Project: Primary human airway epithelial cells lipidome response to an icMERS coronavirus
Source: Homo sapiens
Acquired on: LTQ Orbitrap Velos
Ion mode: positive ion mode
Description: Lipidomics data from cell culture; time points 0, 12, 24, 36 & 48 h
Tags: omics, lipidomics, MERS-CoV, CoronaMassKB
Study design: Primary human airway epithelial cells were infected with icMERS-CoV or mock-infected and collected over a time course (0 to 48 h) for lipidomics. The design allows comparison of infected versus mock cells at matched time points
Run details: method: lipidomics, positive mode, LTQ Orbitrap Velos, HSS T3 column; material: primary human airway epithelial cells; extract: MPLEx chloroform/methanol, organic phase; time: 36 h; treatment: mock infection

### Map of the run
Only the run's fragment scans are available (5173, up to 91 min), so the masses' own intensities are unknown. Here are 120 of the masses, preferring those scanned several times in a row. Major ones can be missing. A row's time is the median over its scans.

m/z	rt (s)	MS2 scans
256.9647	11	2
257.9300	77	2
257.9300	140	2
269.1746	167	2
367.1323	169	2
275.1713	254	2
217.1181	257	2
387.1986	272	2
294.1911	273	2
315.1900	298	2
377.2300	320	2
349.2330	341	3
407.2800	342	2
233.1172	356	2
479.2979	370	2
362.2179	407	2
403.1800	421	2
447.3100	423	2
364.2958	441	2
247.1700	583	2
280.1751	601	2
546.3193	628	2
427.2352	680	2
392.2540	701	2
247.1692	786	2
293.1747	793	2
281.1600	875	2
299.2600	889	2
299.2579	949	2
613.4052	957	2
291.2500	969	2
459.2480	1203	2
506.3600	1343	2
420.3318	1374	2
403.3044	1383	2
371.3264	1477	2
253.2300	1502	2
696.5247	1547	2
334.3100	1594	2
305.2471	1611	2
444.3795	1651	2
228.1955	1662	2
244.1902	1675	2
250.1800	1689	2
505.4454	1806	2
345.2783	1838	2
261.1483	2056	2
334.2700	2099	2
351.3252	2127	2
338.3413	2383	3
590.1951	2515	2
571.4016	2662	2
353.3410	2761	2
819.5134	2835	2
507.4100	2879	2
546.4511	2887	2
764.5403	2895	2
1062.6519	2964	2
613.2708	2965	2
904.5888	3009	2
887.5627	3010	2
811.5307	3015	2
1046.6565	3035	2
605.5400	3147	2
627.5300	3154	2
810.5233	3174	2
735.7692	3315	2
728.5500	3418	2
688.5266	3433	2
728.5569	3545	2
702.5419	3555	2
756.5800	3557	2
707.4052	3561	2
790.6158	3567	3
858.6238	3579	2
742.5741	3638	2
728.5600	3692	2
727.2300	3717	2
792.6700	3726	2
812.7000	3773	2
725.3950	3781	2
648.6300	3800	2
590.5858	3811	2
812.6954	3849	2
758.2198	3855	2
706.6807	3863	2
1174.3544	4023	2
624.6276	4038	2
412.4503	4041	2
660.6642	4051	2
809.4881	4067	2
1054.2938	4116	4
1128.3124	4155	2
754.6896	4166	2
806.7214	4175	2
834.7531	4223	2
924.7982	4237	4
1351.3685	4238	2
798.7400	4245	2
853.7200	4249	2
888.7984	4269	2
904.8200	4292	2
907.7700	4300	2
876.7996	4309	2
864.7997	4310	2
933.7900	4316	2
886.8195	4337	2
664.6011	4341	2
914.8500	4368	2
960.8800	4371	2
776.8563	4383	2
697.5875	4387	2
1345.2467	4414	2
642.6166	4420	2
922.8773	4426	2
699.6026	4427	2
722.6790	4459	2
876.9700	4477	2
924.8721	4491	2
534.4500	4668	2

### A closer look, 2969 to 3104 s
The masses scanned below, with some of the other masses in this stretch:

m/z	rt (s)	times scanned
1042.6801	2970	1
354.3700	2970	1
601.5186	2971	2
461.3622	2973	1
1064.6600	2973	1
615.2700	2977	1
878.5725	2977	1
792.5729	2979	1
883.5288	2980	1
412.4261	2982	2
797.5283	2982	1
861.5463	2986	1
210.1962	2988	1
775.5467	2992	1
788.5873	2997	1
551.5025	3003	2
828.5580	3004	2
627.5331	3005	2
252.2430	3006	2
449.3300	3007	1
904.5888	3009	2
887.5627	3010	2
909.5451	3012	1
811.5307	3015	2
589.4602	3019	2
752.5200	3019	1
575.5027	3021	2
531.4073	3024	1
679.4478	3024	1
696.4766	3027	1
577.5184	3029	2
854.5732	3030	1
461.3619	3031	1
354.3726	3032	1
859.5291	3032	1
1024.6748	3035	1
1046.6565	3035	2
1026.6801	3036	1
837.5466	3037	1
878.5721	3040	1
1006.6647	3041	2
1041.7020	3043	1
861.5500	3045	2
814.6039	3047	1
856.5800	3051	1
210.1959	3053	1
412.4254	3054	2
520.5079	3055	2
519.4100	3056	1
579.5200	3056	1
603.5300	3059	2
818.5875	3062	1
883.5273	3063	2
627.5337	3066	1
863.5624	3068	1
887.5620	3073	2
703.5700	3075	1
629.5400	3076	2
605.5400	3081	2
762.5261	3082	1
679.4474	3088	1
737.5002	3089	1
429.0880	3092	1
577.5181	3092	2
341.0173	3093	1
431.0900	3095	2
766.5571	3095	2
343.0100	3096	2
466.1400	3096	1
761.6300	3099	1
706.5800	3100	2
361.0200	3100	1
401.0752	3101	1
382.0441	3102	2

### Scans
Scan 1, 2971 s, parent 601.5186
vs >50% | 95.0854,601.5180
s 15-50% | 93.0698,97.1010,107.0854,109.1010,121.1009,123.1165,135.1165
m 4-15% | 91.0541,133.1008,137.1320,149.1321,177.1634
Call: Ion C39H69O4+, likely [M+H-H2O]+ of C39H70O5; structure open. (p = 0.83).
Peak assignments:
- m/z 91.0541 C7H7+
- m/z 93.0698 C7H9+
- m/z 95.0854 C7H11+
- m/z 97.1010 C7H13+
- m/z 107.0854 C8H11+
- m/z 109.1010 C8H13+
- m/z 121.1009 C9H13+
- m/z 123.1165 C9H15+
- m/z 133.1008 C10H13+
- m/z 135.1165 C10H15+
- m/z 137.1320 C10H17+
- m/z 149.1321 C11H17+
- m/z 177.1634 C13H21+
- m/z 601.5180 C39H69O4+ precursor

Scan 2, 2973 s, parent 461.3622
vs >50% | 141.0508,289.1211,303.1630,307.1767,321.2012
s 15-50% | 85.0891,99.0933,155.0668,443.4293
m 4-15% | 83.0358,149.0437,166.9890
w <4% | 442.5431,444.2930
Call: Tentative composition C29H49O4+. A better scan would help confirm this. Some main peaks are unassigned, so the spectrum may be mixed.

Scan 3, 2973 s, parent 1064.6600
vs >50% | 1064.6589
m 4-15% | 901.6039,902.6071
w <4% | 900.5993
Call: Tentative composition C52H97NNaO19+. What was isolated is the M+2 isotope of that ion. (p = 0.64)

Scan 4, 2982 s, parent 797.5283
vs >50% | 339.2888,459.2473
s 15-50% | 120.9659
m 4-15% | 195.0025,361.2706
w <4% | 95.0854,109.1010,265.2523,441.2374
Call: Tentative composition C42H79NaO10P+.
Peak assignments:
- m/z 195.0025 C3H9NaO6P+
- m/z 339.2888 C21H39O3+
- m/z 361.2706 C21H38NaO3+

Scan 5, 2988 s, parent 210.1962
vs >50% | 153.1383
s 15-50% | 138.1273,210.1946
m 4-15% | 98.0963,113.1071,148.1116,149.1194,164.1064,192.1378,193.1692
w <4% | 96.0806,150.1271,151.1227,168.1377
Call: Ion C12H24N3+, likely [M+H]+ of C12H23N3; structure open. (p = 0.85).
Peak assignments:
- m/z 98.0963 C6H12N+
- m/z 113.1071 C6H13N2+
- m/z 138.1273 C9H16N+
- m/z 153.1383 C9H17N2+
- m/z 193.1692 C12H21N2+
- m/z 210.1946 C12H24N3+ precursor

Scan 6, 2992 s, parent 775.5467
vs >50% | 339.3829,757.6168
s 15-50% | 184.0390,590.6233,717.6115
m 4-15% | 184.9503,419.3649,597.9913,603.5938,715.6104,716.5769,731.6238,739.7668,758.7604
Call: Tentative composition C42H80O10P+. A better scan would help confirm this. Some main peaks are unassigned, so the spectrum may be mixed.

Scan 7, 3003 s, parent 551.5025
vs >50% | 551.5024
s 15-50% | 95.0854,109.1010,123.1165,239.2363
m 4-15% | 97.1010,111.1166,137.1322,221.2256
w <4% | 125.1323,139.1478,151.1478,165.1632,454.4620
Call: The ion is C35H67O4+. (p = 1.00).
Peak assignments:
- m/z 95.0854 C7H11+
- m/z 97.1010 C7H13+
- m/z 109.1010 C8H13+
- m/z 111.1166 C8H15+
- m/z 123.1165 C9H15+
- m/z 125.1323 C9H17+
- m/z 137.1322 C10H17+
- m/z 151.1478 C11H19+
- m/z 165.1632 C12H21+
- m/z 221.2256 C16H29+
- m/z 239.2363 C16H31O+
- m/z 551.5024 C35H67O4+ precursor

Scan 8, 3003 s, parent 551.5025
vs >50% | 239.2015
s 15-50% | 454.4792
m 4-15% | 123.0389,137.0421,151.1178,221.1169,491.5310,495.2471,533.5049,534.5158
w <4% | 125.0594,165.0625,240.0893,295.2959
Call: The ion is C35H67O4+. A better scan would help confirm this.

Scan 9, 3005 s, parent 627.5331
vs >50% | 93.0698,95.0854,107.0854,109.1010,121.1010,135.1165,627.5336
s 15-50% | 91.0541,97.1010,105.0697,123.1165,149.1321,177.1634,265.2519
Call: Ion C41H71O4+, likely [M+H-H2O]+ of C41H72O5; structure open. (p = 0.99). Class: Glycerolipids.
Peak assignments:
- m/z 91.0541 C7H7+
- m/z 93.0698 C7H9+
- m/z 95.0854 C7H11+
- m/z 97.1010 C7H13+
- m/z 105.0697 C8H9+
- m/z 107.0854 C8H11+
- m/z 109.1010 C8H13+
- m/z 121.1010 C9H13+
- m/z 123.1165 C9H15+
- m/z 135.1165 C10H15+
- m/z 149.1321 C11H17+
- m/z 177.1634 C13H21+
- m/z 265.2519 C18H33O+
- m/z 627.5336 C41H71O4+ precursor

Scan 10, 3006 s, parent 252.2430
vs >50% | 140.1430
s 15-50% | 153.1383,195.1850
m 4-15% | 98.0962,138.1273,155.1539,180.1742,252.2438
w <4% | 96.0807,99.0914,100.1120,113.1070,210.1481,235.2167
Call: Ion C15H30N3+, likely [M+H]+ of C15H29N3; structure open. (p = 0.98).
Peak assignments:
- m/z 98.0962 C6H12N+
- m/z 138.1273 C9H16N+
- m/z 140.1430 C9H18N+
- m/z 153.1383 C9H17N2+
- m/z 155.1539 C9H19N2+
- m/z 180.1742 C12H22N+
- m/z 195.1850 C12H23N2+
- m/z 252.2438 C15H30N3+ precursor

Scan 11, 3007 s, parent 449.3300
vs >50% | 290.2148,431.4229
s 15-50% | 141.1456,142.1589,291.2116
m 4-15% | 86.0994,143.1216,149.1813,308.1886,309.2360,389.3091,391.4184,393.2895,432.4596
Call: Mass differences fit C2H4O2 to 389.3091. By mass alone: 142.1589 C9H20N+. Formula: undetermined. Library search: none.

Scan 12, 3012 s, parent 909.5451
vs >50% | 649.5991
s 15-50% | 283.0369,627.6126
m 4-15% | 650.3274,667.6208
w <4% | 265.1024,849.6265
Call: Tentative composition C47H83NaO13P+. Another ion of the same compound would help confirm this.

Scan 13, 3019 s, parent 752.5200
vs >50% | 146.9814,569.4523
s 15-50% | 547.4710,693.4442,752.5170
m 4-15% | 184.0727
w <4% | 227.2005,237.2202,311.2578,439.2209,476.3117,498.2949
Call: Ion C40H76NNaO8P+, likely [M+Na]+ of C40H76NO8P; structure open. (p = 0.98).
Peak assignments:
- m/z 146.9814 C2H5NaO4P+
- m/z 693.4442 C37H67NaO8P+
- m/z 752.5170 C40H76NNaO8P+ precursor

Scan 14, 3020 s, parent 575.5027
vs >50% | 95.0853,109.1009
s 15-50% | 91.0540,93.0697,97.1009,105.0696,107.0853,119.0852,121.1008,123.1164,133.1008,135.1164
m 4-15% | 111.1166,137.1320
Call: Tentative composition C37H67O4+. (p = 0.80).
Peak assignments:
- m/z 91.0540 C7H7+
- m/z 93.0697 C7H9+
- m/z 95.0853 C7H11+
- m/z 97.1009 C7H13+
- m/z 105.0696 C8H9+
- m/z 107.0853 C8H11+
- m/z 109.1009 C8H13+
- m/z 111.1166 C8H15+
- m/z 119.0852 C9H11+
- m/z 121.1008 C9H13+
- m/z 123.1164 C9H15+
- m/z 133.1008 C10H13+
- m/z 135.1164 C10H15+
- m/z 137.1320 C10H17+

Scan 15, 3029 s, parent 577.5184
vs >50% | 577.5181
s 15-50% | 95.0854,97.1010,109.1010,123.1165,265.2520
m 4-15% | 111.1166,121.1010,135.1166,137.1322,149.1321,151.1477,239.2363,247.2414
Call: The ion is C37H69O4+. (p = 1.00).
Peak assignments:
- m/z 95.0854 C7H11+
- m/z 97.1010 C7H13+
- m/z 109.1010 C8H13+
- m/z 111.1166 C8H15+
- m/z 121.1010 C9H13+
- m/z 123.1165 C9H15+
- m/z 135.1166 C10H15+
- m/z 137.1322 C10H17+
- m/z 149.1321 C11H17+
- m/z 151.1477 C11H19+
- m/z 239.2363 C16H31O+
- m/z 247.2414 C18H31+
- m/z 265.2520 C18H33O+
- m/z 577.5181 C37H69O4+ precursor

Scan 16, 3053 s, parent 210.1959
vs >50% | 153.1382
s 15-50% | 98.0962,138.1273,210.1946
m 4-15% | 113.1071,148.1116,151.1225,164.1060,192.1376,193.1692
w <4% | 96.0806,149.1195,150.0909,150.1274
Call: Ion C12H24N3+, likely [M+H]+ of C12H23N3; structure open. (p = 0.85).
Peak assignments:
- m/z 98.0962 C6H12N+
- m/z 113.1071 C6H13N2+
- m/z 138.1273 C9H16N+
- m/z 151.1225 C9H15N2+
- m/z 153.1382 C9H17N2+
- m/z 193.1692 C12H21N2+
- m/z 210.1946 C12H24N3+ precursor

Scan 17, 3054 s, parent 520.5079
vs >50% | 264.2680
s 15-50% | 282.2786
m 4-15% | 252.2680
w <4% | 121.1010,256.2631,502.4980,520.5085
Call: Lipid: Cer 18:1;O2/16:0 (C34H67NO3, [M+H-H2O]+).
Peak assignments:
- m/z 252.2680 C17H34N+
- m/z 264.2680 C18H34N+
- m/z 282.2786 C18H36NO+
- m/z 520.5085 C34H66NO2+ precursor

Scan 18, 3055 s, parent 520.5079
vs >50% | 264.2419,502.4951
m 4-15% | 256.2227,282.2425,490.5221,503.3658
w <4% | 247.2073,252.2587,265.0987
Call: The ion is C34H66NO2+. A better scan would help confirm this. Some main peaks are unassigned, so the spectrum may be mixed.

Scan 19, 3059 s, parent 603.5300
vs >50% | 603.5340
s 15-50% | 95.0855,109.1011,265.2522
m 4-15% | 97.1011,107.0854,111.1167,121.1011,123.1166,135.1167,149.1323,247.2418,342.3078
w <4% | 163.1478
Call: Ion C39H71O4+, likely [M+H-H2O]+ of C39H72O5; structure open. (p = 0.96). Class: Glycerolipids.
Peak assignments:
- m/z 95.0855 C7H11+
- m/z 97.1011 C7H13+
- m/z 107.0854 C8H11+
- m/z 109.1011 C8H13+
- m/z 111.1167 C8H15+
- m/z 121.1011 C9H13+
- m/z 123.1166 C9H15+
- m/z 135.1167 C10H15+
- m/z 149.1323 C11H17+
- m/z 163.1478 C12H19+
- m/z 247.2418 C18H31+
- m/z 265.2522 C18H33O+
- m/z 603.5340 C39H71O4+ precursor

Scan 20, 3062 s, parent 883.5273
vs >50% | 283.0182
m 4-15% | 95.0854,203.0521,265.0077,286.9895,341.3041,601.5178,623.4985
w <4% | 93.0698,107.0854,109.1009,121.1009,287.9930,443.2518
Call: Ion C45H81NaO13P+, likely [M+Na]+ of C45H81O13P; structure open. (p = 0.91). Class: Glycerophospholipids.
Peak assignments:
- m/z 95.0854 C7H11+
- m/z 203.0521 C6H12NaO6+
- m/z 265.0077 C6H11NaO8P+
- m/z 283.0182 C6H13NaO9P+
- m/z 341.3041 C21H41O3+

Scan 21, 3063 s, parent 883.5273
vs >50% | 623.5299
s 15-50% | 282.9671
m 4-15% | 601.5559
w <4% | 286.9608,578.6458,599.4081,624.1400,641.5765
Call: Ion C45H81NaO13P+, likely [M+Na]+ of C45H81O13P; structure open. A better scan would help confirm this. (p = 0.90).
Peak assignments:
- m/z 601.5559 C40H73O3+

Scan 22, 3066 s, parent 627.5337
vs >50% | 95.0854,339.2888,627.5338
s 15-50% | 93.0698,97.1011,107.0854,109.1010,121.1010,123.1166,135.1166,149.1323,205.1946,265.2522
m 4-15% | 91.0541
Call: Ion C41H71O4+, likely [M+H-H2O]+ of C41H72O5; structure open. (p = 0.96).
Peak assignments:
- m/z 91.0541 C7H7+
- m/z 93.0698 C7H9+
- m/z 95.0854 C7H11+
- m/z 97.1011 C7H13+
- m/z 107.0854 C8H11+
- m/z 109.1010 C8H13+
- m/z 121.1010 C9H13+
- m/z 123.1166 C9H15+
- m/z 135.1166 C10H15+
- m/z 149.1323 C11H17+
- m/z 205.1946 C15H25+
- m/z 265.2522 C18H33O+
- m/z 339.2888 C21H39O3+
- m/z 627.5338 C41H71O4+ precursor

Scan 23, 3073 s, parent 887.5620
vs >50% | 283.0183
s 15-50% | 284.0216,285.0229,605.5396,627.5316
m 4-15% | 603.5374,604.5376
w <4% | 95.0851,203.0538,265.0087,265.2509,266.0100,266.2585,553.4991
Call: Ion C45H85NaO13P+, likely [M+Na]+ of C45H85O13P; structure open. (p = 0.85). Class: Glycerophospholipids. A better scan would help confirm this.
Peak assignments:
- m/z 283.0183 C6H13NaO9P+

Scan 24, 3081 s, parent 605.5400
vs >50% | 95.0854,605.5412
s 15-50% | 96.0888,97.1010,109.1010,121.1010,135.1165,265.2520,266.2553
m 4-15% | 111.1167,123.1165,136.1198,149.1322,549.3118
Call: By mass alone: 149.1322 C11H17+, 135.1165 C10H15+, 123.1165 C9H15+, 121.1010 C9H13+, 111.1167 C8H15+, 109.1010 C8H13+, 97.1010 C7H13+, 95.0854 C7H11+. Formula: undetermined. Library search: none.

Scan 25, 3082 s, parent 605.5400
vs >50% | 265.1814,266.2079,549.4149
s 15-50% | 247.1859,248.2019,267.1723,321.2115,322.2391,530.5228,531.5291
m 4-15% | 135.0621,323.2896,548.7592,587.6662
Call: Tentative composition C39H71O4+. What was isolated is the M+2 isotope of that ion.

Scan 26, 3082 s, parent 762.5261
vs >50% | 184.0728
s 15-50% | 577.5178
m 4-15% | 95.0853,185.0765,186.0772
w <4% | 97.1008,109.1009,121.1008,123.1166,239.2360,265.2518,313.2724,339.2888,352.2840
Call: phosphatidylserine; PS 34:1; C40H76NO10P; [M+H]+.
Peak assignments:
- m/z 95.0853 C7H11+
- m/z 577.5178 C37H69O4+

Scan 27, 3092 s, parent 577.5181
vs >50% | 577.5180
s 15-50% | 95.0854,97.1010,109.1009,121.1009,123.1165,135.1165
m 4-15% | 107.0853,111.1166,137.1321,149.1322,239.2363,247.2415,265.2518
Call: The ion is C37H69O4+. (p = 1.00).
Peak assignments:
- m/z 95.0854 C7H11+
- m/z 97.1010 C7H13+
- m/z 107.0853 C8H11+
- m/z 109.1009 C8H13+
- m/z 111.1166 C8H15+
- m/z 121.1009 C9H13+
- m/z 123.1165 C9H15+
- m/z 135.1165 C10H15+
- m/z 137.1321 C10H17+
- m/z 149.1322 C11H17+
- m/z 239.2363 C16H31O+
- m/z 247.2415 C18H31+
- m/z 265.2518 C18H33O+
- m/z 577.5180 C37H69O4+ precursor

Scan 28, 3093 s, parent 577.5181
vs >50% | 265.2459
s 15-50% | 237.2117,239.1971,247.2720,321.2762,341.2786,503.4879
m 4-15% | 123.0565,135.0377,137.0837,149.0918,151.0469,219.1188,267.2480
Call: The ion is C37H69O4+. A better scan would help confirm this.

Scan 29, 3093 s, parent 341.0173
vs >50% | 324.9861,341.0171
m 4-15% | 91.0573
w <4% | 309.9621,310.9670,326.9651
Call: Formula candidates: C14H14ClN2O2S2+, score 0.27. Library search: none.

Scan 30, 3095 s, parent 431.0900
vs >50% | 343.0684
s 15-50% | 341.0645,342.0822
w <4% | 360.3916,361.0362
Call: Formula candidates: C20H19N2O7S+, score 0.33. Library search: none.

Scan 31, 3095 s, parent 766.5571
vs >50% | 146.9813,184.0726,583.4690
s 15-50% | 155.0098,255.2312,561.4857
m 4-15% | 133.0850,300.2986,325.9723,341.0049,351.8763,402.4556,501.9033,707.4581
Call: Tentative composition C40H81NO10P+. A better scan would help confirm this. (p = 0.73).
Peak assignments:
- m/z 155.0098 C3H8O5P+
- m/z 184.0726 C5H15NO4P+
- m/z 255.2312 C16H31O2+

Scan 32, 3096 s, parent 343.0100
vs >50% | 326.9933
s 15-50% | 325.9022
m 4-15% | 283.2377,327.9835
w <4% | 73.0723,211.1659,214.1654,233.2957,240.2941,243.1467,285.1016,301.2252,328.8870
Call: Likely inorganic or metal-containing ion. A better scan would help confirm this. (p = 0.78)

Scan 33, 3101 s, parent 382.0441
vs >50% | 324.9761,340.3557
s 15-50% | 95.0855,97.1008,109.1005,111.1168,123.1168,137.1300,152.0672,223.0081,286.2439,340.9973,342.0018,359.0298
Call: By mass alone: 123.1168 C9H15+, 111.1168 C8H15+, 109.1005 C8H13+, 97.1008 C7H13+, 95.0855 C7H11+. Formula: undetermined. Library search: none.

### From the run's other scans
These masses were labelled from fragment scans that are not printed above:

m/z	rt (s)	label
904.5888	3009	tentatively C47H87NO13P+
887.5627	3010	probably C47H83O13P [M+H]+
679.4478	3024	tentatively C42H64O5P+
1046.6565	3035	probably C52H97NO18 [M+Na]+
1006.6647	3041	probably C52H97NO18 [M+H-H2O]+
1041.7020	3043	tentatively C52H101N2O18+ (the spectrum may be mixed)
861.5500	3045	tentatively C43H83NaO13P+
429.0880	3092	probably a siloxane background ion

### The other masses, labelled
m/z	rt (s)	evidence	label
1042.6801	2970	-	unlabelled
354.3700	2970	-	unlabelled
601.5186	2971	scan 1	probably C39H70O5 [M+H-H2O]+
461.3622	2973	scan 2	tentatively C29H49O4+ (the spectrum may be mixed)
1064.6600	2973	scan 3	perhaps an isotope peak of C52H97NNaO19+
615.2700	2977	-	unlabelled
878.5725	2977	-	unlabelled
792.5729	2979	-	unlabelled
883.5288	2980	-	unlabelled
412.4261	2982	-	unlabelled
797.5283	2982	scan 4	tentatively C42H79NaO10P+
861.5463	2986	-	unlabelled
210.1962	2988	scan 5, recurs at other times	probably C12H23N3 [M+H]+ (perhaps background, or a peak's tail)
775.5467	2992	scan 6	tentatively C42H80O10P+ (the spectrum may be mixed)
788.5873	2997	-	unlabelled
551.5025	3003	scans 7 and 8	C35H67O4+
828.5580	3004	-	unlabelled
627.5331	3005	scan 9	probably C41H72O5 [M+H-H2O]+
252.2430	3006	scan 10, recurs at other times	probably C15H29N3 [M+H]+ (perhaps background, or a peak's tail)
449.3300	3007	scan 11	unlabelled
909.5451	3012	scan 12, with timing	probably [M+Na]+ of the molecule that gives 887.5627 (C47H83O13P)
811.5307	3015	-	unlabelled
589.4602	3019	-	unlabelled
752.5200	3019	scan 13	probably C40H76NO8P [M+Na]+
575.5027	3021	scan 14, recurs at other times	tentatively C37H67O4+ (perhaps background, or a peak's tail)
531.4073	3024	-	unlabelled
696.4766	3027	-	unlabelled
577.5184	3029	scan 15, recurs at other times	C37H69O4+ (perhaps background, or a peak's tail)
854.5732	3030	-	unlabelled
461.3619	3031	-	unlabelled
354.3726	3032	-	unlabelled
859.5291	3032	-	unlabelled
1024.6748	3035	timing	probably [M+H]+ of the molecule that gives 1046.6565 (C52H97NO18)
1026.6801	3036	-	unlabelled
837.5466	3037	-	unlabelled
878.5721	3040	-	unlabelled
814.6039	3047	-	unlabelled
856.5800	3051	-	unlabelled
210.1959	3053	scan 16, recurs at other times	probably C12H23N3 [M+H]+ (perhaps background, or a peak's tail)
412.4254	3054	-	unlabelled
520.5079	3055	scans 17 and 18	Cer 18:1;O2/16:0, C34H67NO3 [M+H-H2O]+
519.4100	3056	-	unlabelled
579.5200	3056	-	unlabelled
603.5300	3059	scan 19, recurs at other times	probably C39H72O5 [M+H-H2O]+ (perhaps background, or a peak's tail)
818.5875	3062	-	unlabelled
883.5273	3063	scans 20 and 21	probably C45H81O13P [M+Na]+
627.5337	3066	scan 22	probably C41H72O5 [M+H-H2O]+
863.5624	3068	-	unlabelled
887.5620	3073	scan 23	probably C45H85O13P [M+Na]+
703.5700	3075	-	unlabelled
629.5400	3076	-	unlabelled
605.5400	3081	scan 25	perhaps an isotope peak of C39H71O4+
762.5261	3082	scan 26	PS 34:1, C40H76NO10P [M+H]+
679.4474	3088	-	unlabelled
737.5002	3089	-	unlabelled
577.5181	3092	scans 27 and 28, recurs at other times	C37H69O4+ (perhaps background, or a peak's tail)
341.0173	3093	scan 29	unlabelled
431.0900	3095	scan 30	unlabelled
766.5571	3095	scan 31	tentatively C40H81NO10P+
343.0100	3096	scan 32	probably an inorganic or metal-containing ion
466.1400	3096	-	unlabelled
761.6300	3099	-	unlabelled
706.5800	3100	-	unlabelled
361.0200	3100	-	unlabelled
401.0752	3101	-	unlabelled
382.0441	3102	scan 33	unlabelled

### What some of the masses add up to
- At 3010 s, 2 masses probably come from one molecule, C47H83O13P: 887.5627 [M+H]+ and 909.5451 [M+Na]+.
- At 3035 s, 2 masses probably come from one molecule, C52H97NO18: 1046.6565 [M+Na]+ and 1024.6748 [M+H]+.